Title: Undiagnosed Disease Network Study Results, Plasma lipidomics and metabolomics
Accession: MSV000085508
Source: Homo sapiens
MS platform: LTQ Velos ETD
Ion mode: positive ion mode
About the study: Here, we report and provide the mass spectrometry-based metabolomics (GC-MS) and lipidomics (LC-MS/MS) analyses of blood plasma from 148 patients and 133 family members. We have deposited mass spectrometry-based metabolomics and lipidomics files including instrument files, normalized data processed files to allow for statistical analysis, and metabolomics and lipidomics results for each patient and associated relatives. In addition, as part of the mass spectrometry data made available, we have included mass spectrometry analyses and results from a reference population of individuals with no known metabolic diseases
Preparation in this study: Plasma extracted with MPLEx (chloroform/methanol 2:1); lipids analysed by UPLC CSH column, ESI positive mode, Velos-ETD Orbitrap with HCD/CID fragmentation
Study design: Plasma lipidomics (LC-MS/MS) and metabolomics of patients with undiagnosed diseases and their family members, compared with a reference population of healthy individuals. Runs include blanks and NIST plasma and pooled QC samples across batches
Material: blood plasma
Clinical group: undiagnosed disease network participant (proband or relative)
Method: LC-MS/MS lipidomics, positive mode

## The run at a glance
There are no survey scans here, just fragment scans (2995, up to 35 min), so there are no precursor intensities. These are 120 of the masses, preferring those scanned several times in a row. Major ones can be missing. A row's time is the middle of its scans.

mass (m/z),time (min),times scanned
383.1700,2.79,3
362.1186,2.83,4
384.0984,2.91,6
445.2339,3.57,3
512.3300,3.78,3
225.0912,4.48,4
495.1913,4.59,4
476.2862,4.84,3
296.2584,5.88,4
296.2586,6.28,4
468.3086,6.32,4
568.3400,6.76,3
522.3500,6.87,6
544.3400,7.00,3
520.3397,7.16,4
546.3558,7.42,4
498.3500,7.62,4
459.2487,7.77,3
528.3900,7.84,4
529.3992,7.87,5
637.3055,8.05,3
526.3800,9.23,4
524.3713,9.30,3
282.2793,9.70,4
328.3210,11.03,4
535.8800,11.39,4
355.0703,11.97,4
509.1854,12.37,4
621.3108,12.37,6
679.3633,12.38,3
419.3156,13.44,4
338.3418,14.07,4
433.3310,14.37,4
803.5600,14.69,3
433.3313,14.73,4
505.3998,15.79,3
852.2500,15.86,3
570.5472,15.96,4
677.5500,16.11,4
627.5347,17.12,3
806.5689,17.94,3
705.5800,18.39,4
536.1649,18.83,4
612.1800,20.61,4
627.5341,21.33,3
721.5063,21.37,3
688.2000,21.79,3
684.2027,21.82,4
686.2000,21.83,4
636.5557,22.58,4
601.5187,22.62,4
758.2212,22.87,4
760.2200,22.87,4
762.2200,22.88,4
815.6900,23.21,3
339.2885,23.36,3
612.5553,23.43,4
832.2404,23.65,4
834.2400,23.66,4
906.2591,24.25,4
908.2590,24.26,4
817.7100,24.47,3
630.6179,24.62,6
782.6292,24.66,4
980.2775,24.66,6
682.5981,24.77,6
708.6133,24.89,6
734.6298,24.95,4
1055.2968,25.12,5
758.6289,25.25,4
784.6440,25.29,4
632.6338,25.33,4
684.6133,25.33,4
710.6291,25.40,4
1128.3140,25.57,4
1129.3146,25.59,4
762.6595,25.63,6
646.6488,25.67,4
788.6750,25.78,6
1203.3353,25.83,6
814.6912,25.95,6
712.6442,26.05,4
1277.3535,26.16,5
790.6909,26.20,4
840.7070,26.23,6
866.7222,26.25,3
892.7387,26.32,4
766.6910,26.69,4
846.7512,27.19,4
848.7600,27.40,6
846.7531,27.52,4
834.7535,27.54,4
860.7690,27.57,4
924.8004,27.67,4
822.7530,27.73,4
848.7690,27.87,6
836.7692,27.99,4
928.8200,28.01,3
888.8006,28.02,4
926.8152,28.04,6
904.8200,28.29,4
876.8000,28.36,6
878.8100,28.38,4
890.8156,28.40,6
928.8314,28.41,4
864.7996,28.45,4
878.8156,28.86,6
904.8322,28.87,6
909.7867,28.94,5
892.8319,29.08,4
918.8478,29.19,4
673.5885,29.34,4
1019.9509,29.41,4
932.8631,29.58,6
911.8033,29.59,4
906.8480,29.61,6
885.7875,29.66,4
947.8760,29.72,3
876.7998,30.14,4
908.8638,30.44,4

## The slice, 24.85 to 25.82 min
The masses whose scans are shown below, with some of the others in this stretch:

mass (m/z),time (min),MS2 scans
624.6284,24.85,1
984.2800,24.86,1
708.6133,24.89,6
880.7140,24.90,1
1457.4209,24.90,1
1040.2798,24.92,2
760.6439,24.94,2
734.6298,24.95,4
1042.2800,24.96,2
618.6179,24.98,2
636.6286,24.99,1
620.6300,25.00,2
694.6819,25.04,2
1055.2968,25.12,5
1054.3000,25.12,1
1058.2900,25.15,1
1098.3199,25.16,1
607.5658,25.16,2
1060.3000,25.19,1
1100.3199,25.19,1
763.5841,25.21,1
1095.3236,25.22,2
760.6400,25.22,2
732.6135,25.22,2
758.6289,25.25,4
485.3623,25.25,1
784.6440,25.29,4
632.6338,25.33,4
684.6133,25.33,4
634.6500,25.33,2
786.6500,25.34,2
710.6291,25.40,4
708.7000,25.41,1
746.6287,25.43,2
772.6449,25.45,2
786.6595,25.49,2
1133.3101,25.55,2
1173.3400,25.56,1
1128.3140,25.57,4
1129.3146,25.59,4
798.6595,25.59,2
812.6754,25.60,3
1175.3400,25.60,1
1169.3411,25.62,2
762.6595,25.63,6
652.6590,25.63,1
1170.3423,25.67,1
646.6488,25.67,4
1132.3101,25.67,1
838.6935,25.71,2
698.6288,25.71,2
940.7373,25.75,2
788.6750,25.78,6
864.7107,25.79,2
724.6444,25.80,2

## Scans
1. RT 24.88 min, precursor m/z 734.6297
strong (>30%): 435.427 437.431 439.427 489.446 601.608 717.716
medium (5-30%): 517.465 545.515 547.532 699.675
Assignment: Composition C45H84NO6+; not identified further. A better scan would help confirm this. Some main peaks are unassigned, so the spectrum may be mixed.

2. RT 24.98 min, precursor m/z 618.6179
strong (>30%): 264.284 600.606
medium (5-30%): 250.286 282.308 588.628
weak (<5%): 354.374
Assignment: Tentative composition C41H80NO2+.
Peaks: m/z 600.606 C41H78NO+

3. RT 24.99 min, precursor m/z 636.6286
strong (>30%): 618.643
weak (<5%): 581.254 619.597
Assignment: Tentative composition C41H82NO3+. Another ion of the same compound would help confirm this. Some main peaks are unassigned, so the spectrum may be mixed.

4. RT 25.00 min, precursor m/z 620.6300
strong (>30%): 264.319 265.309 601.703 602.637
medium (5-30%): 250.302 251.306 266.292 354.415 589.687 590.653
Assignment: Likely inorganic or metal-containing ion.

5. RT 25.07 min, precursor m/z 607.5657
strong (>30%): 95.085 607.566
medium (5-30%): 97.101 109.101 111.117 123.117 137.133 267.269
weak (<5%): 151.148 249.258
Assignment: Composition C39H75O4+; not identified further. Class: Glycerolipids.
Peaks: m/z 95.085 C7H11+ | m/z 97.101 C7H13+ | m/z 109.101 C8H13+ | m/z 111.117 C8H15+ | m/z 123.117 C9H15+ | m/z 137.133 C10H17+ | m/z 151.148 C11H19+ | m/z 249.258 C18H33+ | m/z 267.269 C18H35O+ | m/z 607.566 C39H75O4+ (precursor)

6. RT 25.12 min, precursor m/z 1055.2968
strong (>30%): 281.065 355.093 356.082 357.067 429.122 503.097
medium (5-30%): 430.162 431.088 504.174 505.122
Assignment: Likely siloxane background ion. A better scan would help confirm this.

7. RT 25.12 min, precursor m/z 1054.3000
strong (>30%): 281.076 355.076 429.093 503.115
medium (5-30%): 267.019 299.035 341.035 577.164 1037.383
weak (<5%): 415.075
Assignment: Likely siloxane background ion.

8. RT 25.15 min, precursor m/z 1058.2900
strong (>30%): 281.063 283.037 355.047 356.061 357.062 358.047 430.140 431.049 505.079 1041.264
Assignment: Likely siloxane background ion. A better scan would help confirm this.

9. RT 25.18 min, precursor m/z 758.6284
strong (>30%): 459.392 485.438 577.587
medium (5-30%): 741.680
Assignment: Composition C47H84NO6+; not identified further. A better scan would help confirm this.

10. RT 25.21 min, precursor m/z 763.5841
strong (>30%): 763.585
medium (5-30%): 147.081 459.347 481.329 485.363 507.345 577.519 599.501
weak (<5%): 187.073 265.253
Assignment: Ion C47H80NaO6+, likely [M+Na]+ of C47H80O6; structure open. Class: Glycerolipids. Another ion of the same compound would help confirm this.
Peaks: m/z 147.081 C10H11O+ | m/z 187.073 C10H12NaO2+ | m/z 265.253 C18H33O+ | m/z 459.347 C29H47O4+ | m/z 485.363 C31H49O4+ | m/z 507.345 C31H48NaO4+ | m/z 763.585 C47H80NaO6+ (precursor)

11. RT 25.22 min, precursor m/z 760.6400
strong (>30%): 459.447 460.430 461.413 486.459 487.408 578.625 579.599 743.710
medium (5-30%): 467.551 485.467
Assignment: Tentative composition C47H86NO6+. A better scan would help confirm this.

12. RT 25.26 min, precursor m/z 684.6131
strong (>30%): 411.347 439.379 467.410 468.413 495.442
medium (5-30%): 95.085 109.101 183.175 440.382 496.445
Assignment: [M+NH4]+ of TG 38:0, C41H78O6 (rule-based lipid annotation).
Peaks: m/z 95.085 C7H11+ | m/z 109.101 C8H13+ | m/z 183.175 C12H23O+ | m/z 411.347 C25H47O4+ | m/z 439.379 C27H51O4+ | m/z 467.410 C29H55O4+ | m/z 495.442 C31H59O4+

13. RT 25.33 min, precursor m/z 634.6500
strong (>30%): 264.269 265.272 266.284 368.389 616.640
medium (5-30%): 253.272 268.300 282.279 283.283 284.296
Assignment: Composition C42H84NO2+; not identified further.
Peaks: m/z 264.269 C18H34N+ | m/z 266.284 C18H36N+ | m/z 268.300 C18H38N+ | m/z 282.279 C18H36NO+ | m/z 284.296 C18H38NO+ | m/z 368.389 C24H50NO+ | m/z 616.640 C42H82NO+

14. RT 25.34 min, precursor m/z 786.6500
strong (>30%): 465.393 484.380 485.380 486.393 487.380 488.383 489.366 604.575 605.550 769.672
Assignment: Tentative composition C49H86NO6+. The selected precursor is its M+2 isotope peak.

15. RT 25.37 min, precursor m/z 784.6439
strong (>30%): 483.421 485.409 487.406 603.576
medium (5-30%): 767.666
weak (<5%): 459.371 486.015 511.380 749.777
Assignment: Composition C49H86NO6+; not identified further. Class: Glycerolipids. A better scan would help confirm this.
Peaks: m/z 483.421 C33H55O2+ | m/z 603.576 C43H73N+•

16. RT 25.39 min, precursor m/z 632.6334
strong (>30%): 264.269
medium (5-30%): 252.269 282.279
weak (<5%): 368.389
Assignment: The fragments point to ceramide: Cer 18:1;O2/24:0, C42H83NO3, [M+H-H2O]+.
Peaks: m/z 252.269 C17H34N+ | m/z 264.269 C18H34N+ | m/z 282.279 C18H36NO+

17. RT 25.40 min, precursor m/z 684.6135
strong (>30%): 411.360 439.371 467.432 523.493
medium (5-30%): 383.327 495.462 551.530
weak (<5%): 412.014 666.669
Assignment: Tentative composition C41H82NO6+.

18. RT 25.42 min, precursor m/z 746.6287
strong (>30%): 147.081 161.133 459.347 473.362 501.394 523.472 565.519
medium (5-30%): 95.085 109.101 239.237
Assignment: Ion C46H84NO6+, likely [M+NH4]+ of C46H80O6; structure open. Class: Glycerolipids.
Structure candidates for C46H80O6 [M+NH4]+, most likely first: CCCCCCCCCCCCCCCC(=O)OCC(COC(=O)CCCCCCCCCCCCC)OC(=O)C(C)c1ccc(CC(C)C)cc1 (in silico) (15%) | CCCCCCCCCCCCCCCC(=O)OCC(COC(=O)C(C)c1ccc(CC(C)C)cc1)OC(=O)CCCCCCCCCCCCC (in silico) (4%) | something else (81%)
Peaks: m/z 95.085 C7H11+ | m/z 109.101 C8H13+ | m/z 147.081 C10H11O+ | m/z 161.133 C12H17+ | m/z 239.237 C16H31O+ | m/z 459.347 C29H47O4+ | m/z 473.362 C30H49O4+ | m/z 501.394 C32H53O4+ | m/z 523.472 C33H63O4+ | m/z 565.519 C36H69O4+

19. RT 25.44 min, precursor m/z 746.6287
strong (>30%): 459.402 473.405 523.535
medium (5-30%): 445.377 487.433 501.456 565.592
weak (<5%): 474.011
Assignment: Tentative composition C46H84NO6+.
Peaks: m/z 459.402 C27H55O5+ | m/z 501.456 C33H59NO2+• | m/z 565.592 C38H77O2+

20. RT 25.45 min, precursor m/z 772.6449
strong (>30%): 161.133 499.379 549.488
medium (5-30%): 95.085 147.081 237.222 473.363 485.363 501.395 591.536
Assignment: Tentative composition C48H86NO6+.
Peaks: m/z 95.085 C7H11+ | m/z 147.081 C10H11O+ | m/z 161.133 C12H17+ | m/z 237.222 C16H29O+ | m/z 473.363 C30H49O4+ | m/z 485.363 C31H49O4+ | m/z 499.379 C32H51O4+ | m/z 501.395 C32H53O4+ | m/z 549.488 C35H65O4+ | m/z 591.536 C38H71O4+

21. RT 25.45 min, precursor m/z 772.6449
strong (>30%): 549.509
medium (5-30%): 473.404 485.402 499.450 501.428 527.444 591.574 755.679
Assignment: Composition C48H86NO6+; not identified further. Class: Glycerolipids. A better scan would help confirm this.
Peaks: m/z 499.450 C34H59O2+ | m/z 501.428 C33H57O3+ | m/z 527.444 C35H59O3+

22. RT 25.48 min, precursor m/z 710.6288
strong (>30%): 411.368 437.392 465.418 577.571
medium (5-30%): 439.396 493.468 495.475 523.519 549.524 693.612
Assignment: Composition C43H84NO6+; not identified further. A better scan would help confirm this.

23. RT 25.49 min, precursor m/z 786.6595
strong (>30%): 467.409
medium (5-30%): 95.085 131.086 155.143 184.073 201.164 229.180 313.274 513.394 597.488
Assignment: Lipid: TG 46:5 (C49H84O6, [M+NH4]+).
Peaks: m/z 95.085 C7H11+ | m/z 131.086 C10H11+ | m/z 155.143 C10H19O+ | m/z 201.164 C15H21+ | m/z 229.180 C13H25O3+ | m/z 313.274 C19H37O3+ | m/z 467.409 C29H55O4+ | m/z 513.394 C33H53O4+ | m/z 597.488 C39H65O4+

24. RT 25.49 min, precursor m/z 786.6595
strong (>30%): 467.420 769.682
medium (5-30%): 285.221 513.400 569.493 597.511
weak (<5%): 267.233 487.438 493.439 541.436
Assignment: Tentative composition C49H88NO6+.

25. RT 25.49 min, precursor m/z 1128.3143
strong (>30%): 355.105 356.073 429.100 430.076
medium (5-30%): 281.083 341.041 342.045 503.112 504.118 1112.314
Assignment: Likely siloxane background ion. A better scan would help confirm this.

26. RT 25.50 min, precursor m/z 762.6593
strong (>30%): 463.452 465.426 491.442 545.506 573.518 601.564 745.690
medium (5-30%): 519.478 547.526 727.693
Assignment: Tentative composition C47H88NO6+. A better scan would help confirm this.

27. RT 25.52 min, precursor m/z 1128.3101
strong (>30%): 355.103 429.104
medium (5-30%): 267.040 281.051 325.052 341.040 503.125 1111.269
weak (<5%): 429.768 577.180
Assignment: Likely siloxane background ion. A better scan would help confirm this.

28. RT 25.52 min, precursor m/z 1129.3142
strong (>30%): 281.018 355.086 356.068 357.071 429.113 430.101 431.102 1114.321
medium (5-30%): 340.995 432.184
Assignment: Likely siloxane background ion. A better scan would help confirm this.

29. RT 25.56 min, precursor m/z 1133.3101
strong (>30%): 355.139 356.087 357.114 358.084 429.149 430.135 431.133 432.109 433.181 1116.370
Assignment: Likely siloxane background ion. A better scan would help confirm this.

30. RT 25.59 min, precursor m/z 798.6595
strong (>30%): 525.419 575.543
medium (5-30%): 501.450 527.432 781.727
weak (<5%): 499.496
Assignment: Composition C50H88NO6+; not identified further. Class: Glycerolipids. A better scan would help confirm this.
Peaks: m/z 501.450 C30H61O5+ | m/z 525.419 C34H55NO3+• | m/z 527.432 C31H59O6+

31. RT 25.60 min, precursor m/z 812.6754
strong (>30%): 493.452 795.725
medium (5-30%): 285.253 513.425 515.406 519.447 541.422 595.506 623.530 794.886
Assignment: Tentative composition C51H90NO6+.

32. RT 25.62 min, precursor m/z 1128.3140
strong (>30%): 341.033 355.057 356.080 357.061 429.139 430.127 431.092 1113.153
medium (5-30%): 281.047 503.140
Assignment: Likely siloxane background ion. A better scan would help confirm this.

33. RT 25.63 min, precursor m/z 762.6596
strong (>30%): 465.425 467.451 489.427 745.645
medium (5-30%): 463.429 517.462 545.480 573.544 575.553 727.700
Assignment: Composition C47H88NO6+; not identified further. A better scan would help confirm this.

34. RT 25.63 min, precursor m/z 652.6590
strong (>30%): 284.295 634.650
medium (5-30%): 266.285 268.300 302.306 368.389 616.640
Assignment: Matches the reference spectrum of Cer 42:0;O2: C42H85NO3, ion [M+H]+. Class: ceramide.
Peaks: m/z 266.285 C18H36N+ | m/z 268.300 C18H38N+ | m/z 284.295 C18H38NO+ | m/z 302.306 C18H40NO2+ | m/z 368.389 C24H50NO+ | m/z 616.640 C42H82NO+ | m/z 634.650 C42H84NO2+

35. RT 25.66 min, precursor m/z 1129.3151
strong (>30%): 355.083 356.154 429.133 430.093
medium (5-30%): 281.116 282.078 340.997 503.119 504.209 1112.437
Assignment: Likely siloxane background ion. A better scan would help confirm this.

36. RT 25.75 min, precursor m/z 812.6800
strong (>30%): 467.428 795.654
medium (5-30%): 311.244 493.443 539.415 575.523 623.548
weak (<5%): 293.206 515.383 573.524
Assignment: Tentative composition C51H90NO6+. A better scan would help confirm this.

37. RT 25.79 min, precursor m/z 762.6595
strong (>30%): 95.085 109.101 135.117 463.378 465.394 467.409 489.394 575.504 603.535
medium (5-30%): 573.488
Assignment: [M+NH4]+ of TG 44:3, C47H84O6 (rule-based lipid annotation). Sum composition; the individual chains are not resolved.
Peaks: m/z 95.085 C7H11+ | m/z 109.101 C8H13+ | m/z 135.117 C10H15+ | m/z 463.378 C29H51O4+ | m/z 465.394 C29H53O4+ | m/z 467.409 C29H55O4+ | m/z 489.394 C31H53O4+ | m/z 573.488 C37H65O4+ | m/z 575.504 C37H67O4+ | m/z 603.535 C39H71O4+

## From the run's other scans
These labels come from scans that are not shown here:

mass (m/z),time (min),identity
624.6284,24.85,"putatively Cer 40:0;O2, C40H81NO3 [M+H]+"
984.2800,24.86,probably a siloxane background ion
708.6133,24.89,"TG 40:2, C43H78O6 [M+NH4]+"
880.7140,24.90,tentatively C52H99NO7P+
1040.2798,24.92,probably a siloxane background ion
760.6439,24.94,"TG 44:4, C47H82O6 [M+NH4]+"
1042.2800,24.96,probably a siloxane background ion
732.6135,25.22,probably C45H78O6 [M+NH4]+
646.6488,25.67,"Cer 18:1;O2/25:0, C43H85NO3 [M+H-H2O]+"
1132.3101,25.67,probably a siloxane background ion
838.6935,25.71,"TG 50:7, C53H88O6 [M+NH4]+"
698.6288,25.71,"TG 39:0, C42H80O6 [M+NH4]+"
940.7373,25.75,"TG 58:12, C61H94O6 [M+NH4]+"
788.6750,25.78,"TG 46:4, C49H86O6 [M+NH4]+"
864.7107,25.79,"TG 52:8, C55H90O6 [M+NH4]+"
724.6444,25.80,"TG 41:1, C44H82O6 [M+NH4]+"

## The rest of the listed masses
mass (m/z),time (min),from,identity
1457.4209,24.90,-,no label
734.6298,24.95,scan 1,probably C45H84NO6+ (the spectrum may be mixed)
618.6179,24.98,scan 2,tentatively C41H80NO2+
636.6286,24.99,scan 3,tentatively C41H82NO3+ (the spectrum may be mixed)
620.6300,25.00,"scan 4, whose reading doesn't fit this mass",no label
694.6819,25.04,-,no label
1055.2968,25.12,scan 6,probably a siloxane background ion
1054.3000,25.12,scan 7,probably a siloxane background ion
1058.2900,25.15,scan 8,probably a siloxane background ion
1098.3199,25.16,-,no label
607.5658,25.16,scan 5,C39H75O4+
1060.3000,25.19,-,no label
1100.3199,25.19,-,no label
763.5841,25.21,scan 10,probably C47H80O6 [M+Na]+
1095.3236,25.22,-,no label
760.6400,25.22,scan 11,tentatively C47H86NO6+
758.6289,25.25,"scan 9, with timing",probably [M+NH4]+ of the molecule that gives 763.5841 (C47H80O6)
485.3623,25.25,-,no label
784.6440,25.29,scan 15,probably C49H86NO6+
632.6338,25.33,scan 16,"Cer 18:1;O2/24:0, C42H83NO3 [M+H-H2O]+"
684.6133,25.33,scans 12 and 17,"TG 38:0, C41H78O6 [M+NH4]+"
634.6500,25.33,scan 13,C42H84NO2+
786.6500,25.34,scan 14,perhaps an isotope peak of C49H86NO6+
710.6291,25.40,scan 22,probably C43H84NO6+
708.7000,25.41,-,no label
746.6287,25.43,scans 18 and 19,probably C46H80O6 [M+NH4]+
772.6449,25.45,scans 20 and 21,tentatively C48H86NO6+
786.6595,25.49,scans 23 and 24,"TG 46:5, C49H84O6 [M+NH4]+"
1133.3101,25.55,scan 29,probably a siloxane background ion
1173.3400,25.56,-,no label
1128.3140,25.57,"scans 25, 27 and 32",probably a siloxane background ion
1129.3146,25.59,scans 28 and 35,probably a siloxane background ion
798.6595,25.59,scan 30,probably C50H88NO6+
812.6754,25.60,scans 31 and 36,tentatively C51H90NO6+
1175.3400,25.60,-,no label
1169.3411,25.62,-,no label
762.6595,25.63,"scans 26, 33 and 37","TG 44:3, C47H84O6 [M+NH4]+"
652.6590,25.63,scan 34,"putatively Cer 42:0;O2, C42H85NO3 [M+H]+"
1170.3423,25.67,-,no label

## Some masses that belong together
- At 25.21 min, 2 masses probably come from one molecule, C47H80O6: 763.5841 [M+Na]+ and 758.6289 [M+NH4]+.